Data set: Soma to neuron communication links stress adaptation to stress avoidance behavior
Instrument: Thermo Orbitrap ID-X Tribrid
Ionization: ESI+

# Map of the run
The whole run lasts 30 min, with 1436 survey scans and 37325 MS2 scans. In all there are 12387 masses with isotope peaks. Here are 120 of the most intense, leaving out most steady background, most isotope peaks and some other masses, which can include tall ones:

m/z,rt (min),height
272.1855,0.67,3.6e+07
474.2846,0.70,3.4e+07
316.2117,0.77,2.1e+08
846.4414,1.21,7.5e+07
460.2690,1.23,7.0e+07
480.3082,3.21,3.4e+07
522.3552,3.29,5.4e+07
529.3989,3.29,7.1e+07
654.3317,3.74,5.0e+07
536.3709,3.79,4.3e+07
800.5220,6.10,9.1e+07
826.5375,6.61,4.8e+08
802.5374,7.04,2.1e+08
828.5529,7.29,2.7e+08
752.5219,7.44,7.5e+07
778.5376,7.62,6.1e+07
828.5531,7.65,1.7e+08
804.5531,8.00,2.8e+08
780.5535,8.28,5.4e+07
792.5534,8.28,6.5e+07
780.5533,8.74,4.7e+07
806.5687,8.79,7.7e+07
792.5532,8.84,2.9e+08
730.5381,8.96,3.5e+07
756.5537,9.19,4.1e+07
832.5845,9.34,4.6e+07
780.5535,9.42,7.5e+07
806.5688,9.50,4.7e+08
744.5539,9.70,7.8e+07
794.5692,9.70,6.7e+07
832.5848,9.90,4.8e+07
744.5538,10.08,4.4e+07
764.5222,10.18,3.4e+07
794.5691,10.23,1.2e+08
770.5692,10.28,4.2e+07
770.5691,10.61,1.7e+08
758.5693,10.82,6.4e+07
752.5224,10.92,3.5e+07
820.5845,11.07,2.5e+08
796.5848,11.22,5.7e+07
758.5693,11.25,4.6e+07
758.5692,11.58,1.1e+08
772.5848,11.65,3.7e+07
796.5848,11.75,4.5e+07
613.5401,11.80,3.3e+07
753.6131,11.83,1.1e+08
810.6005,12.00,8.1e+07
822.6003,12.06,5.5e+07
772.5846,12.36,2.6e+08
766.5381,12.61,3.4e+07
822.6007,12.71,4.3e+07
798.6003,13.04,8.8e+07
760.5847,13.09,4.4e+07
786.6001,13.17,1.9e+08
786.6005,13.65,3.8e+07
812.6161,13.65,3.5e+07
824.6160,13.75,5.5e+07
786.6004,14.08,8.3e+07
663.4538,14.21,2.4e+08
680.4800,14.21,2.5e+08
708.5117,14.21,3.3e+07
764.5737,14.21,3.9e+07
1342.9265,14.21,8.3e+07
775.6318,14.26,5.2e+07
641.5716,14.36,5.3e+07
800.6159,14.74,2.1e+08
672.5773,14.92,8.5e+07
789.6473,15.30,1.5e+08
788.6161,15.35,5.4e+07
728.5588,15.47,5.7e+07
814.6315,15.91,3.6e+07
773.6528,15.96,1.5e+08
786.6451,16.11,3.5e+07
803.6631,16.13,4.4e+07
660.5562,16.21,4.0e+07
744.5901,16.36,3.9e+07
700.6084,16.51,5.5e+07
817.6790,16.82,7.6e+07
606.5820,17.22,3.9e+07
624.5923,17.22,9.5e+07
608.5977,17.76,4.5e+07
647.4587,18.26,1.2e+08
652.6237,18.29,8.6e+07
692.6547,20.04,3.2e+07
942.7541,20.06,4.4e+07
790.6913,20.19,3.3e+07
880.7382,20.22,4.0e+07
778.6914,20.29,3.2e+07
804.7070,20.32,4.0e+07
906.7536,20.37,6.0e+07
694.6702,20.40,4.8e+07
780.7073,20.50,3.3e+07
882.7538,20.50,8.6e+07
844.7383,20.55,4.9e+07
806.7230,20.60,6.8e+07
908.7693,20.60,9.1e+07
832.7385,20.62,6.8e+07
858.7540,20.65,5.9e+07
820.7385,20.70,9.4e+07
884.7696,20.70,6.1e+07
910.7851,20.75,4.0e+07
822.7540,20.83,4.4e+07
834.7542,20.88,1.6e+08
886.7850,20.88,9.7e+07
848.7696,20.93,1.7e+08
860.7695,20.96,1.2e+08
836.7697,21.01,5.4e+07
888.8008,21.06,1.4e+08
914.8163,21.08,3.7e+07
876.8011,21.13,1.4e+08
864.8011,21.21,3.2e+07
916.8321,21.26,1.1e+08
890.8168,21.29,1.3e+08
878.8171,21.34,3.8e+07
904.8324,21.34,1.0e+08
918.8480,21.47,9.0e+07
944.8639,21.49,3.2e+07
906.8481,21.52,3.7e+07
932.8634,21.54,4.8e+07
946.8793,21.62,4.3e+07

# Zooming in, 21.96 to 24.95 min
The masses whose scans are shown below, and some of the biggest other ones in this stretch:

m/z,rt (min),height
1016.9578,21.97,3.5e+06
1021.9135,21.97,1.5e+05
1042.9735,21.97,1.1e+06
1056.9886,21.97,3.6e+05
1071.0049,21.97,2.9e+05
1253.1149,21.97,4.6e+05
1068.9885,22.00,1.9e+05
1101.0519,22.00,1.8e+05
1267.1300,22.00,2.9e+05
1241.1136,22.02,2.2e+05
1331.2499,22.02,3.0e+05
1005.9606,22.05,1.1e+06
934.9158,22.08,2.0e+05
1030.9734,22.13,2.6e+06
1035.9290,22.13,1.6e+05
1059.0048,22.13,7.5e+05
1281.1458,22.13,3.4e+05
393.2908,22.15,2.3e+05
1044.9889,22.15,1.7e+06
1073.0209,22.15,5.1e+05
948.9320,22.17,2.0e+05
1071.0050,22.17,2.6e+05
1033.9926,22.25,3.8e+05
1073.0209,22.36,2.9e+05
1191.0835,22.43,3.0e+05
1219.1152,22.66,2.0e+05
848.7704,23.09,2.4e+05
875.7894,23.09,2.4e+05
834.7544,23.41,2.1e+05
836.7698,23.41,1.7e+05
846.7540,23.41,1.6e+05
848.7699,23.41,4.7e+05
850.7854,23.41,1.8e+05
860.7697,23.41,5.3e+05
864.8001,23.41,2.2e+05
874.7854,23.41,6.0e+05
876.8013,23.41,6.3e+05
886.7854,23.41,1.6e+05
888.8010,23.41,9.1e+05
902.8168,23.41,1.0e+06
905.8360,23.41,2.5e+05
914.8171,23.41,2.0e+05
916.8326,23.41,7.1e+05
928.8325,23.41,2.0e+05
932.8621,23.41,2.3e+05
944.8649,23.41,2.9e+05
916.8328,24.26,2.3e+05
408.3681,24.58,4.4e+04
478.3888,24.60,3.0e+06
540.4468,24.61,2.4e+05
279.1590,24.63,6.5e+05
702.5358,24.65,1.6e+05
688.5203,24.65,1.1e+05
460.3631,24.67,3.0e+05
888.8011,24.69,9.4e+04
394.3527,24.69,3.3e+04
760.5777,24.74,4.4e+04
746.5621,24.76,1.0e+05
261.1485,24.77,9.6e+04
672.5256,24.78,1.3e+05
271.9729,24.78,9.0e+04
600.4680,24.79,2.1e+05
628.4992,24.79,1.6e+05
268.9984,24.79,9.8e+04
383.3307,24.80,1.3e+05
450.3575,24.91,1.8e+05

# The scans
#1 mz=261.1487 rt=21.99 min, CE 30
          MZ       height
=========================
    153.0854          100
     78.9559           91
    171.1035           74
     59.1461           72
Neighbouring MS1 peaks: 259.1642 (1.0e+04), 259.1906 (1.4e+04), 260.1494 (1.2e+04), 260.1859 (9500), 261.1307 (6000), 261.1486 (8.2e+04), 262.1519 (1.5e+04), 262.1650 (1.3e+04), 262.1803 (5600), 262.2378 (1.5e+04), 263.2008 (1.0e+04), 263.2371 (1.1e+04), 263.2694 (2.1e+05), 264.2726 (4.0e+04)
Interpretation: Ion formula probably C16H21O3+. This ion alone may not settle the call. Some main peaks are unassigned, so the spectrum may be mixed.

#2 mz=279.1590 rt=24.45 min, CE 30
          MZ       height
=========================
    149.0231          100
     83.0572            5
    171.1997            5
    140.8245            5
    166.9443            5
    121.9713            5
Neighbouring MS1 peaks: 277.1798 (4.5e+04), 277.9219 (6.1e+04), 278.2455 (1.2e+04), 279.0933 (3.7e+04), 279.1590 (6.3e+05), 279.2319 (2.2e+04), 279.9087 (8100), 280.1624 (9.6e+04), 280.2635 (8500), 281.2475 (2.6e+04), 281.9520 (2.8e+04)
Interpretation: The ion is C16H23O4+. (p = 0.99). Class: Benzene and substituted derivatives.
Candidates for C16H22O4 [M+H]+, with the chance of each: Dibutyl phthalate, CCCCOC(=O)c1ccccc1C(=O)OCCCC (0.15); Octyl hydrogen phthalate, CCCCCCCCOC(=O)c1ccccc1C(=O)O (0.05); Diisobutyl phthalate, CC(C)COC(=O)c1ccccc1C(=O)OCC(C)C (0.05); not listed (0.75)
Peak assignments: m/z 149.0231 C8H5O3+ loss of C8H18O

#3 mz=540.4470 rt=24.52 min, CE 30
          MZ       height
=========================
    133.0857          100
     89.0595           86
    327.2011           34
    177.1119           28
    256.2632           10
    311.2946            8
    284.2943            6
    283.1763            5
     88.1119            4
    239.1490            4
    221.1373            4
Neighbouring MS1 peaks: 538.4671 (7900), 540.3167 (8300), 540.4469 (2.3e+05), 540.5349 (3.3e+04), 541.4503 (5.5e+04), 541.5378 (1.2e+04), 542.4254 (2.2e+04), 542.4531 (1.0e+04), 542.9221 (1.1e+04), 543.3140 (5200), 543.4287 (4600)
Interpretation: Tentatively CCCCCCCCCCCCCCOCCOCCOCCOCCOCCOCCOCCO or a related isomer (C28H58O8, [M+NH4]+). (p = 0.58). Class: Organooxygen compounds.
Peak assignments: m/z 239.1490 C10H23O6+; m/z 256.2632 C16H34NO+; m/z 284.2943 C18H38NO+; m/z 327.2011 C14H31O8+

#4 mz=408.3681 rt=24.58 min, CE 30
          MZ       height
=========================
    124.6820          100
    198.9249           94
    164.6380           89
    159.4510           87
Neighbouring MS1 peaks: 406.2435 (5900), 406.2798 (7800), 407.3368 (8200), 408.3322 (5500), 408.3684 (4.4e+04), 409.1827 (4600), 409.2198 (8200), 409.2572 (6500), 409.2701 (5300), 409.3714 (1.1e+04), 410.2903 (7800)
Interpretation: Ion formula probably C22H50NO5+. A better scan would help confirm this. Some main peaks are unassigned, so the spectrum may be mixed.

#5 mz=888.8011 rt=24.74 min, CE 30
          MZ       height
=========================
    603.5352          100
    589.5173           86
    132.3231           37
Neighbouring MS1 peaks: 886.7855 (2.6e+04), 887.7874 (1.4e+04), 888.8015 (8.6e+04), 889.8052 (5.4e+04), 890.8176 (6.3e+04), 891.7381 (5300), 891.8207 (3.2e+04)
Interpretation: Ion C56H106NO6+, likely [M+NH4]+ of C56H102O6; structure open. (p = 0.81). Class: Glycerolipids.
Peak assignments: m/z 589.5173 C38H69O4+; m/z 603.5352 C39H71O4+

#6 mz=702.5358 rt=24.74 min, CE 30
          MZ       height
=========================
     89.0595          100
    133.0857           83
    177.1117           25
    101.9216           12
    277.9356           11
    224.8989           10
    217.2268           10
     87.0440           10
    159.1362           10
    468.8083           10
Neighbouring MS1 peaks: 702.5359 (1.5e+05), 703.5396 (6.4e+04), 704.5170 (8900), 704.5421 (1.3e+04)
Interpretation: Ion formula probably C35H76NO12+. (p = 0.58).
Candidates for C35H72O12 [M+NH4]+, with the chance of each: CCCCCCCCCCCCCOCCOCCOCCOCCOCCOCCOCCOCCOCCOCCOCCO (0.41); not listed (0.59)
Peak assignments: m/z 87.0440 C4H7O2+; m/z 89.0595 C4H9O2+; m/z 133.0857 C6H13O3+; m/z 177.1117 C8H17O4+

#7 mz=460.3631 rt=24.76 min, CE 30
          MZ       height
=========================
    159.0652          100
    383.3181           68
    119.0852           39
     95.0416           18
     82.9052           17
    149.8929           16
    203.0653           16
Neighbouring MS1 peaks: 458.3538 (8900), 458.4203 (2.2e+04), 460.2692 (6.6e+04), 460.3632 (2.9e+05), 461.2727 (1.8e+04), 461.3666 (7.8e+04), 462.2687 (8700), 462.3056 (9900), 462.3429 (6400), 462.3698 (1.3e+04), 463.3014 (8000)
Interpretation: Ion formula probably C25H50NO6+.
Peak assignments: m/z 119.0852 C9H11+; m/z 159.0652 C7H11O4+

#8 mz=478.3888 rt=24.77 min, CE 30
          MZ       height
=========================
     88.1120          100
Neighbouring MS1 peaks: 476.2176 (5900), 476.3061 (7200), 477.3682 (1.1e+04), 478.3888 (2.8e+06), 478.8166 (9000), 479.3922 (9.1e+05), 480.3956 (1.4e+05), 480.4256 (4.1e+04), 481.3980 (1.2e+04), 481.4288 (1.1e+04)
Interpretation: The ion is C29H52NO4+. (p = 0.90). Class: Steroids and steroid derivatives. A better scan would help confirm this.
Peak assignments: m/z 88.1120 C5H14N+

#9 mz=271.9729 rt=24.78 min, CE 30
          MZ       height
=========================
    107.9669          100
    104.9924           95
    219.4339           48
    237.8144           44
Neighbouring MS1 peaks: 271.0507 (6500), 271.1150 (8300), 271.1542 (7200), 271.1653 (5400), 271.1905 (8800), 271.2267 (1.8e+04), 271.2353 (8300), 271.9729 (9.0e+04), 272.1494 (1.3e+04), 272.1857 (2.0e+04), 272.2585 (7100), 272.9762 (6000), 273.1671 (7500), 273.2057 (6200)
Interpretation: Likely salt cluster ion: C4H6NO7Na4+. A better scan would help confirm this. (p = 0.94)

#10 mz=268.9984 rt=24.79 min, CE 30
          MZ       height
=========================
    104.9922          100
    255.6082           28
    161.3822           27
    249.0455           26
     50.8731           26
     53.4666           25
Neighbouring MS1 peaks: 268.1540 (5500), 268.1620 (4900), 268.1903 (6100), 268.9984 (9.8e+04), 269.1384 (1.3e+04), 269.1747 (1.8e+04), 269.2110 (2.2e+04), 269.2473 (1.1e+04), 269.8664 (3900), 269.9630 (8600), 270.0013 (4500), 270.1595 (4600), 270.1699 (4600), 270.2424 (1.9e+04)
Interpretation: Likely salt cluster ion: C6H9O6Na4+. A better scan would help confirm this. (p = 0.95)

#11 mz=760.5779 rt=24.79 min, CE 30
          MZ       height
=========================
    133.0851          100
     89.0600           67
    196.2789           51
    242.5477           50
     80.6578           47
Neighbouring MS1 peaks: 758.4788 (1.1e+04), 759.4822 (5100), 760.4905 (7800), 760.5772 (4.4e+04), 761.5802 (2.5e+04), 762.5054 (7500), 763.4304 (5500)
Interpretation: Ion formula probably C38H82NO13+. (p = 0.65).
Candidates for C38H78O13 [M+NH4]+, with the chance of each: CCCCCCCCCCCCCCOCCOCCOCCOCCOCCOCCOCCOCCOCCOCCOCCOCCO (0.16); CCCCCCCCCCCCOCCOCCOCCOCCOCCOCCOCCOCCOCCOCCOCCOCCOCC (0.04); not listed (0.80)
Peak assignments: m/z 89.0600 C4H9O2+; m/z 133.0851 C6H13O3+

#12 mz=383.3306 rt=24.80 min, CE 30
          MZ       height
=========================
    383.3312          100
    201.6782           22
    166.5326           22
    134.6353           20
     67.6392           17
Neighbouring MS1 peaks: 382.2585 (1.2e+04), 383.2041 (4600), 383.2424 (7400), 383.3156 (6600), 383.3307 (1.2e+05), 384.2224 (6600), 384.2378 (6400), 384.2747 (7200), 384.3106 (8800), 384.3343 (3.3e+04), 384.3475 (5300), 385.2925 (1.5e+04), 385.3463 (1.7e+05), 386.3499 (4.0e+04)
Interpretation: Ion formula probably C27H43O+. A better scan would help confirm this.

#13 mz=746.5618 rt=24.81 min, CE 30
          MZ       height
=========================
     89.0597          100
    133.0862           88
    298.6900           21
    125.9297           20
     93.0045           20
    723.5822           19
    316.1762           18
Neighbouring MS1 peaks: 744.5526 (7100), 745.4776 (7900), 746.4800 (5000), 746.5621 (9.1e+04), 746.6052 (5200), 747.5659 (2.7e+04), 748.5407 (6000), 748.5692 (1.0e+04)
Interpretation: Ion formula probably C37H80NO13+. (p = 0.65).
Peak assignments: m/z 89.0597 C4H9O2+; m/z 133.0862 C6H13O3+

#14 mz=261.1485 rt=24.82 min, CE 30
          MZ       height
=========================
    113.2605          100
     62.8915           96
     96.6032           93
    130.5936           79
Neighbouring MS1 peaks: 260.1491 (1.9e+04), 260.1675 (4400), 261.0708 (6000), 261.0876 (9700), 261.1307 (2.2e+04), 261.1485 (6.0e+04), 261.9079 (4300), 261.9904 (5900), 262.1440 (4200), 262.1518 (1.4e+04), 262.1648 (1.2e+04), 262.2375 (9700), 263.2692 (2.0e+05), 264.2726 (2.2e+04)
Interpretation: The ion is C16H21O3+. This ion alone may not settle the call. Some main peaks are unassigned, so the spectrum may be mixed.

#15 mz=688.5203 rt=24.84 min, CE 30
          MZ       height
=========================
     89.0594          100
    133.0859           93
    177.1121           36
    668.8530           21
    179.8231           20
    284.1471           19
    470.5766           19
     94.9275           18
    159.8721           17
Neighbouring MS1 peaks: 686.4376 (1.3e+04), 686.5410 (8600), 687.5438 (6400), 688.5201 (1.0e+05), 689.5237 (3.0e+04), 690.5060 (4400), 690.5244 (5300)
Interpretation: Tentatively CCCCCCCCCCCCOCCOCCOCCOCCOCCOCCOCCOCCOCCOCCOCCO or a related isomer (C34H70O12, [M+NH4]+). (p = 0.65). Class: Organooxygen compounds.
Peak assignments: m/z 89.0594 C4H9O2+; m/z 133.0859 C6H13O3+; m/z 177.1121 C8H17O4+

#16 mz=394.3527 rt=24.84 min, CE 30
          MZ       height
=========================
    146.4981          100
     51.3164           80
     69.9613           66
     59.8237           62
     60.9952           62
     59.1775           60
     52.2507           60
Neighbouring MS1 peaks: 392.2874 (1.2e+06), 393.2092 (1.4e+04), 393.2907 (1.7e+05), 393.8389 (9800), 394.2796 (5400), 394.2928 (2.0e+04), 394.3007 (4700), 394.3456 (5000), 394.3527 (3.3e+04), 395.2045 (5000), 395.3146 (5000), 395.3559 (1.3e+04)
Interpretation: Ion formula probably C21H48NO5+. A better scan would help confirm this. Some main peaks are unassigned, so the spectrum may be mixed. The spectrum may be mixed.

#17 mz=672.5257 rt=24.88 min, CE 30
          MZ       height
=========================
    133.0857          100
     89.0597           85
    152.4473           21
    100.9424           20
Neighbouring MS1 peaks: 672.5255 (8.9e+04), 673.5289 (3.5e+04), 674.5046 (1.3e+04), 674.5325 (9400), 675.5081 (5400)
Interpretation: Tentatively CCCCCCCCCCCCCCOCCOCCOCCOCCOCCOCCOCCOCCOCCOCCO or a related isomer (C34H70O11, [M+NH4]+). (p = 0.52). Class: Organooxygen compounds.
Candidates for C34H70O11 [M+NH4]+, with the chance of each: CCCCCCCCCCCCCCOCCOCCOCCOCCOCCOCCOCCOCCOCCOCCO (0.32); CCCCCCCCCCCCOCCOCCOCCOCCOCCOCCOCCOCCOCCOCCOCC (0.03); not listed (0.65)
Peak assignments: m/z 89.0597 C4H9O2+; m/z 133.0857 C6H13O3+

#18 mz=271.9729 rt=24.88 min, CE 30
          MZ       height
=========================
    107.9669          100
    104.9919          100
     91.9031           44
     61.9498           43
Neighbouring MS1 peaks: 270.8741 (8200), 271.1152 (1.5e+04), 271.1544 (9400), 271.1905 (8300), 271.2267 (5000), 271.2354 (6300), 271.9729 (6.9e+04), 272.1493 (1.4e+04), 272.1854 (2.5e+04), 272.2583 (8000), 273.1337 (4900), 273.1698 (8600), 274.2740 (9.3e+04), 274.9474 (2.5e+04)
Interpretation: Likely inorganic or metal-containing ion. (p = 0.65)

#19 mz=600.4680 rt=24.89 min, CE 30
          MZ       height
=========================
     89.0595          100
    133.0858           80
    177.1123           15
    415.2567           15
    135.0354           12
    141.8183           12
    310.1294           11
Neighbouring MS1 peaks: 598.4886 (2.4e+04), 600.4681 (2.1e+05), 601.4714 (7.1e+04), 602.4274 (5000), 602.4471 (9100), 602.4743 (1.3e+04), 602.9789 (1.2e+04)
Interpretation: Likely Polidocanol, CCCCCCCCCCCCOCCOCCOCCOCCOCCOCCOCCOCCOCCO or a close isomer (C30H62O10, [M+NH4]+). (p = 0.70). Class: Organooxygen compounds.
Peak assignments: m/z 89.0595 C4H9O2+; m/z 133.0858 C6H13O3+; m/z 177.1123 C8H17O4+

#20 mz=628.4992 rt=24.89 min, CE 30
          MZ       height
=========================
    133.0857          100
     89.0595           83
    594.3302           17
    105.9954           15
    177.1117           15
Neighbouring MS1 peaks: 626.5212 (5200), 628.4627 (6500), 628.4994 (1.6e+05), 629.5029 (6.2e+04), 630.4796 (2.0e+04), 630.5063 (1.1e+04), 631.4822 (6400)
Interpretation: Ion C32H70NO10+, likely [M+NH4]+ of C32H66O10; structure open. (p = 0.72).
Candidates for C32H66O10 [M+NH4]+, with the chance of each: CCCCCCCCCCCCCCOCCOCCOCCOCCOCCOCCOCCOCCOCCO (0.29); CCCCCCCCOCCOCCOCCOCCOCCOCCOCCOCCOCCOCCCCCC (0.06); CCCCCCCOCCOCCOCCOCCOCCOCCOCCOCCOCCOCCCCCCC (0.05); not listed (0.60)
Peak assignments: m/z 89.0595 C4H9O2+; m/z 133.0857 C6H13O3+; m/z 177.1117 C8H17O4+

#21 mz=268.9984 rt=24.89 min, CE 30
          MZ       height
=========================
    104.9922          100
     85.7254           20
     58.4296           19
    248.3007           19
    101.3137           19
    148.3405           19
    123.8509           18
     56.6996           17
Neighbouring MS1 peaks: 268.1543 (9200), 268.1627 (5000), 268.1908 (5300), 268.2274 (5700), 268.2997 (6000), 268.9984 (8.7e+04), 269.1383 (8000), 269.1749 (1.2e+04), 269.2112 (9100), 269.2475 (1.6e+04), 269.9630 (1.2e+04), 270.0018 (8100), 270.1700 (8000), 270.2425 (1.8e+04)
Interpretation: Likely salt cluster ion: C6H9O6Na4+. A better scan would help confirm this. (p = 0.95)

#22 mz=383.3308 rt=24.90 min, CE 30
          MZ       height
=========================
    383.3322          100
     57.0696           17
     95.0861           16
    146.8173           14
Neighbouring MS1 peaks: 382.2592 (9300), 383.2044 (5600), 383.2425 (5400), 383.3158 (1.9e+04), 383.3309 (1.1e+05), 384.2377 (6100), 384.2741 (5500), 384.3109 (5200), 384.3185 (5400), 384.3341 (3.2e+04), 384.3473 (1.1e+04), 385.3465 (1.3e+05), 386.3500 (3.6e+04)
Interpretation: Ion formula probably C27H43O+. (p = 0.85).
Candidates, with the chance of each: 3,5-cholestadien-7-one, CC(C)CCCC(C)C1CCC2C3C(=O)C=C4C=CCCC4(C)C3CCC12C as [M+H]+ (0.18); CC(C)CCCC(C)C1CCC2C3=C(CCC21C)C1(C)CCC(=O)CC1C=C3 as [M+H]+ (0.10); Colestolone, CC(C)CCCC(C)C1CC(=O)C2=C3CCC4CC(O)CCC4(C)C3CCC21C as [M+H-H2O]+ (0.04); not listed (0.68)
Peak assignments: m/z 57.0696 C4H9+; m/z 95.0861 C7H11+; m/z 383.3322 precursor

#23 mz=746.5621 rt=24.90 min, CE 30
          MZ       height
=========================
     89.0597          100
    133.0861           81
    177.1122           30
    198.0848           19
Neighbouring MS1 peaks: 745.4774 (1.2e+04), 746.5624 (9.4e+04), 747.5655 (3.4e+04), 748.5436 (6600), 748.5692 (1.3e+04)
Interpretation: Ion C37H80NO13+, likely [M+NH4]+ of C37H76O13; structure open. (p = 0.87). Class: Organooxygen compounds.
Candidates for C37H76O13 [M+NH4]+, with the chance of each: CCCCCCCCCCCCCOCCOCCOCCOCCOCCOCCOCCOCCOCCOCCOCCOCCO (0.46); CC(C)CCCCCCCCCCOCCOCCOCCOCCOCCOCCOCCOCCOCCOCCOCCOCCO (0.04); not listed (0.50)
Peak assignments: m/z 89.0597 C4H9O2+; m/z 133.0861 C6H13O3+; m/z 177.1122 C8H17O4+

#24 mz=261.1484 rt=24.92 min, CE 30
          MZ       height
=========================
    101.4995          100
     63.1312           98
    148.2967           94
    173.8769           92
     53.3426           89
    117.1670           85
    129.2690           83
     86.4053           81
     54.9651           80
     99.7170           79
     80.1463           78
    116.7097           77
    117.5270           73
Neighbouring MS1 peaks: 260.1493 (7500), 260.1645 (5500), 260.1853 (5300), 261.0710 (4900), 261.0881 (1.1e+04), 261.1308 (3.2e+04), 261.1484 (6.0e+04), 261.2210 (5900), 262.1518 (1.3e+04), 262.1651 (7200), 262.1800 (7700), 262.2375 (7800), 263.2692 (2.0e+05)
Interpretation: The ion is C16H21O3+. This ion alone may not settle the call. Some main peaks are unassigned, so the spectrum may be mixed. The spectrum may be mixed.

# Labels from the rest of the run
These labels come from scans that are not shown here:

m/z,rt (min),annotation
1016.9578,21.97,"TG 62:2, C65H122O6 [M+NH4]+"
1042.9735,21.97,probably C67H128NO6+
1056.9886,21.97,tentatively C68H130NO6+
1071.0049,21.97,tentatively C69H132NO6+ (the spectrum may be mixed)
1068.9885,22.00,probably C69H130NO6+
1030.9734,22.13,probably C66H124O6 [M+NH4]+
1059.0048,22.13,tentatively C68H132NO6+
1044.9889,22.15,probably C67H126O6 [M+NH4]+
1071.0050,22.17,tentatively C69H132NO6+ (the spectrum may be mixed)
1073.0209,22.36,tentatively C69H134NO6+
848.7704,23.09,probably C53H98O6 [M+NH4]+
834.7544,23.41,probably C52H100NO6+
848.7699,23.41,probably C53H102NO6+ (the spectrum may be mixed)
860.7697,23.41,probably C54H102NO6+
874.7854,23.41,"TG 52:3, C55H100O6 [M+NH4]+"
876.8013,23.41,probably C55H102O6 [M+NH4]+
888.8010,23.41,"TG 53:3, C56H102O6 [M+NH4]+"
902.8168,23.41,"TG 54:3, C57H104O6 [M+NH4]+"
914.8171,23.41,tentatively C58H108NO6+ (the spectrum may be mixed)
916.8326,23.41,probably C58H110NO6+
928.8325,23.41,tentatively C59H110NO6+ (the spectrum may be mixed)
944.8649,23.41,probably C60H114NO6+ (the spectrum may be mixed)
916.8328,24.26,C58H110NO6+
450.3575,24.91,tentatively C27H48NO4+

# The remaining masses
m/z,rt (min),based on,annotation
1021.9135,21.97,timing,probably [M+Na]+ of the molecule that gives 1016.9578 (TG 62:2)
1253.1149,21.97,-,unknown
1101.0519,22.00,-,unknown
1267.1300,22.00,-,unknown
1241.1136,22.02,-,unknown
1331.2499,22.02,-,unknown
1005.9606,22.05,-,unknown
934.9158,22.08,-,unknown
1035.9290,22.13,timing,probably [M+Na]+ of the molecule that gives 1030.9734 (C66H124O6)
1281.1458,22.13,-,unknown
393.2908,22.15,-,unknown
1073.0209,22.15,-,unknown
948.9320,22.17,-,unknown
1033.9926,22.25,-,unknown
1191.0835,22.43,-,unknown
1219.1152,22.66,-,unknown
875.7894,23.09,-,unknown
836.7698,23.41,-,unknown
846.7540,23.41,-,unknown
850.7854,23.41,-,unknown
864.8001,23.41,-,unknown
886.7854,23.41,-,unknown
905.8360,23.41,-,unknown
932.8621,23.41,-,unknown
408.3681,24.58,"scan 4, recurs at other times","tentatively C22H50NO5+ (the spectrum may be mixed) (perhaps background, or a peak's tail)"
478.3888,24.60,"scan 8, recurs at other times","probably C29H52NO4+ (perhaps background, or a peak's tail)"
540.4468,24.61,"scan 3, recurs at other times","tentatively CCCCCCCCCCCCCCOCCOCCOCCOCCOCCOCCOCCO or an isomer, C28H58O8 [M+NH4]+, usually a lab contaminant (perhaps background, or a peak's tail)"
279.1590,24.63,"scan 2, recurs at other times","C16H23O4+ (perhaps background, or a peak's tail)"
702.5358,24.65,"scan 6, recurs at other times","tentatively C35H76NO12+ (perhaps background, or a peak's tail)"
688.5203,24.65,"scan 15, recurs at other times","tentatively CCCCCCCCCCCCOCCOCCOCCOCCOCCOCCOCCOCCOCCOCCOCCO or an isomer, C34H70O12 [M+NH4]+, usually a lab contaminant (perhaps background, or a peak's tail)"
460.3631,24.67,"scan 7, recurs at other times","tentatively C25H50NO6+ (perhaps background, or a peak's tail)"
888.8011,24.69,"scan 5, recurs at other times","probably C56H102O6 [M+NH4]+ (perhaps background, or a peak's tail)"
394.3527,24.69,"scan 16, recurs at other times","tentatively C21H48NO5+ (the spectrum may be mixed) (perhaps background, or a peak's tail)"
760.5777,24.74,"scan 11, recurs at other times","tentatively C38H82NO13+ (perhaps background, or a peak's tail)"
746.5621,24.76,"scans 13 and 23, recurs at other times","probably C37H76O13 [M+NH4]+ (perhaps background, or a peak's tail)"
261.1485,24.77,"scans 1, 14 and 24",tentatively C16H21O3+ (the spectrum may be mixed)
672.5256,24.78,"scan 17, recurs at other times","tentatively CCCCCCCCCCCCCCOCCOCCOCCOCCOCCOCCOCCOCCOCCOCCO or an isomer, C34H70O11 [M+NH4]+, usually a lab contaminant (perhaps background, or a peak's tail)"
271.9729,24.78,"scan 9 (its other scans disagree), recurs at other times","probably a salt cluster ion (perhaps background, or a peak's tail)"
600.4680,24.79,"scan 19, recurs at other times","likely Polidocanol or an isomer, C30H62O10 [M+NH4]+, usually a lab contaminant (perhaps background, or a peak's tail)"
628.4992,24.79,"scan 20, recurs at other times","probably C32H66O10 [M+NH4]+ (perhaps background, or a peak's tail)"
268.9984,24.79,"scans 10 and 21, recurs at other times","probably a salt cluster ion (perhaps background, or a peak's tail)"
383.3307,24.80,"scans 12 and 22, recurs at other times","tentatively C27H43O+ (perhaps background, or a peak's tail)"

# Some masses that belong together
- At 21.97 min, 2 masses probably come from one molecule, TG 62:2 (C65H122O6): 1016.9578 [M+NH4]+ and 1021.9135 [M+Na]+.
- At 22.13 min, 2 masses probably come from one molecule, C66H124O6: 1030.9734 [M+NH4]+ and 1035.9290 [M+Na]+.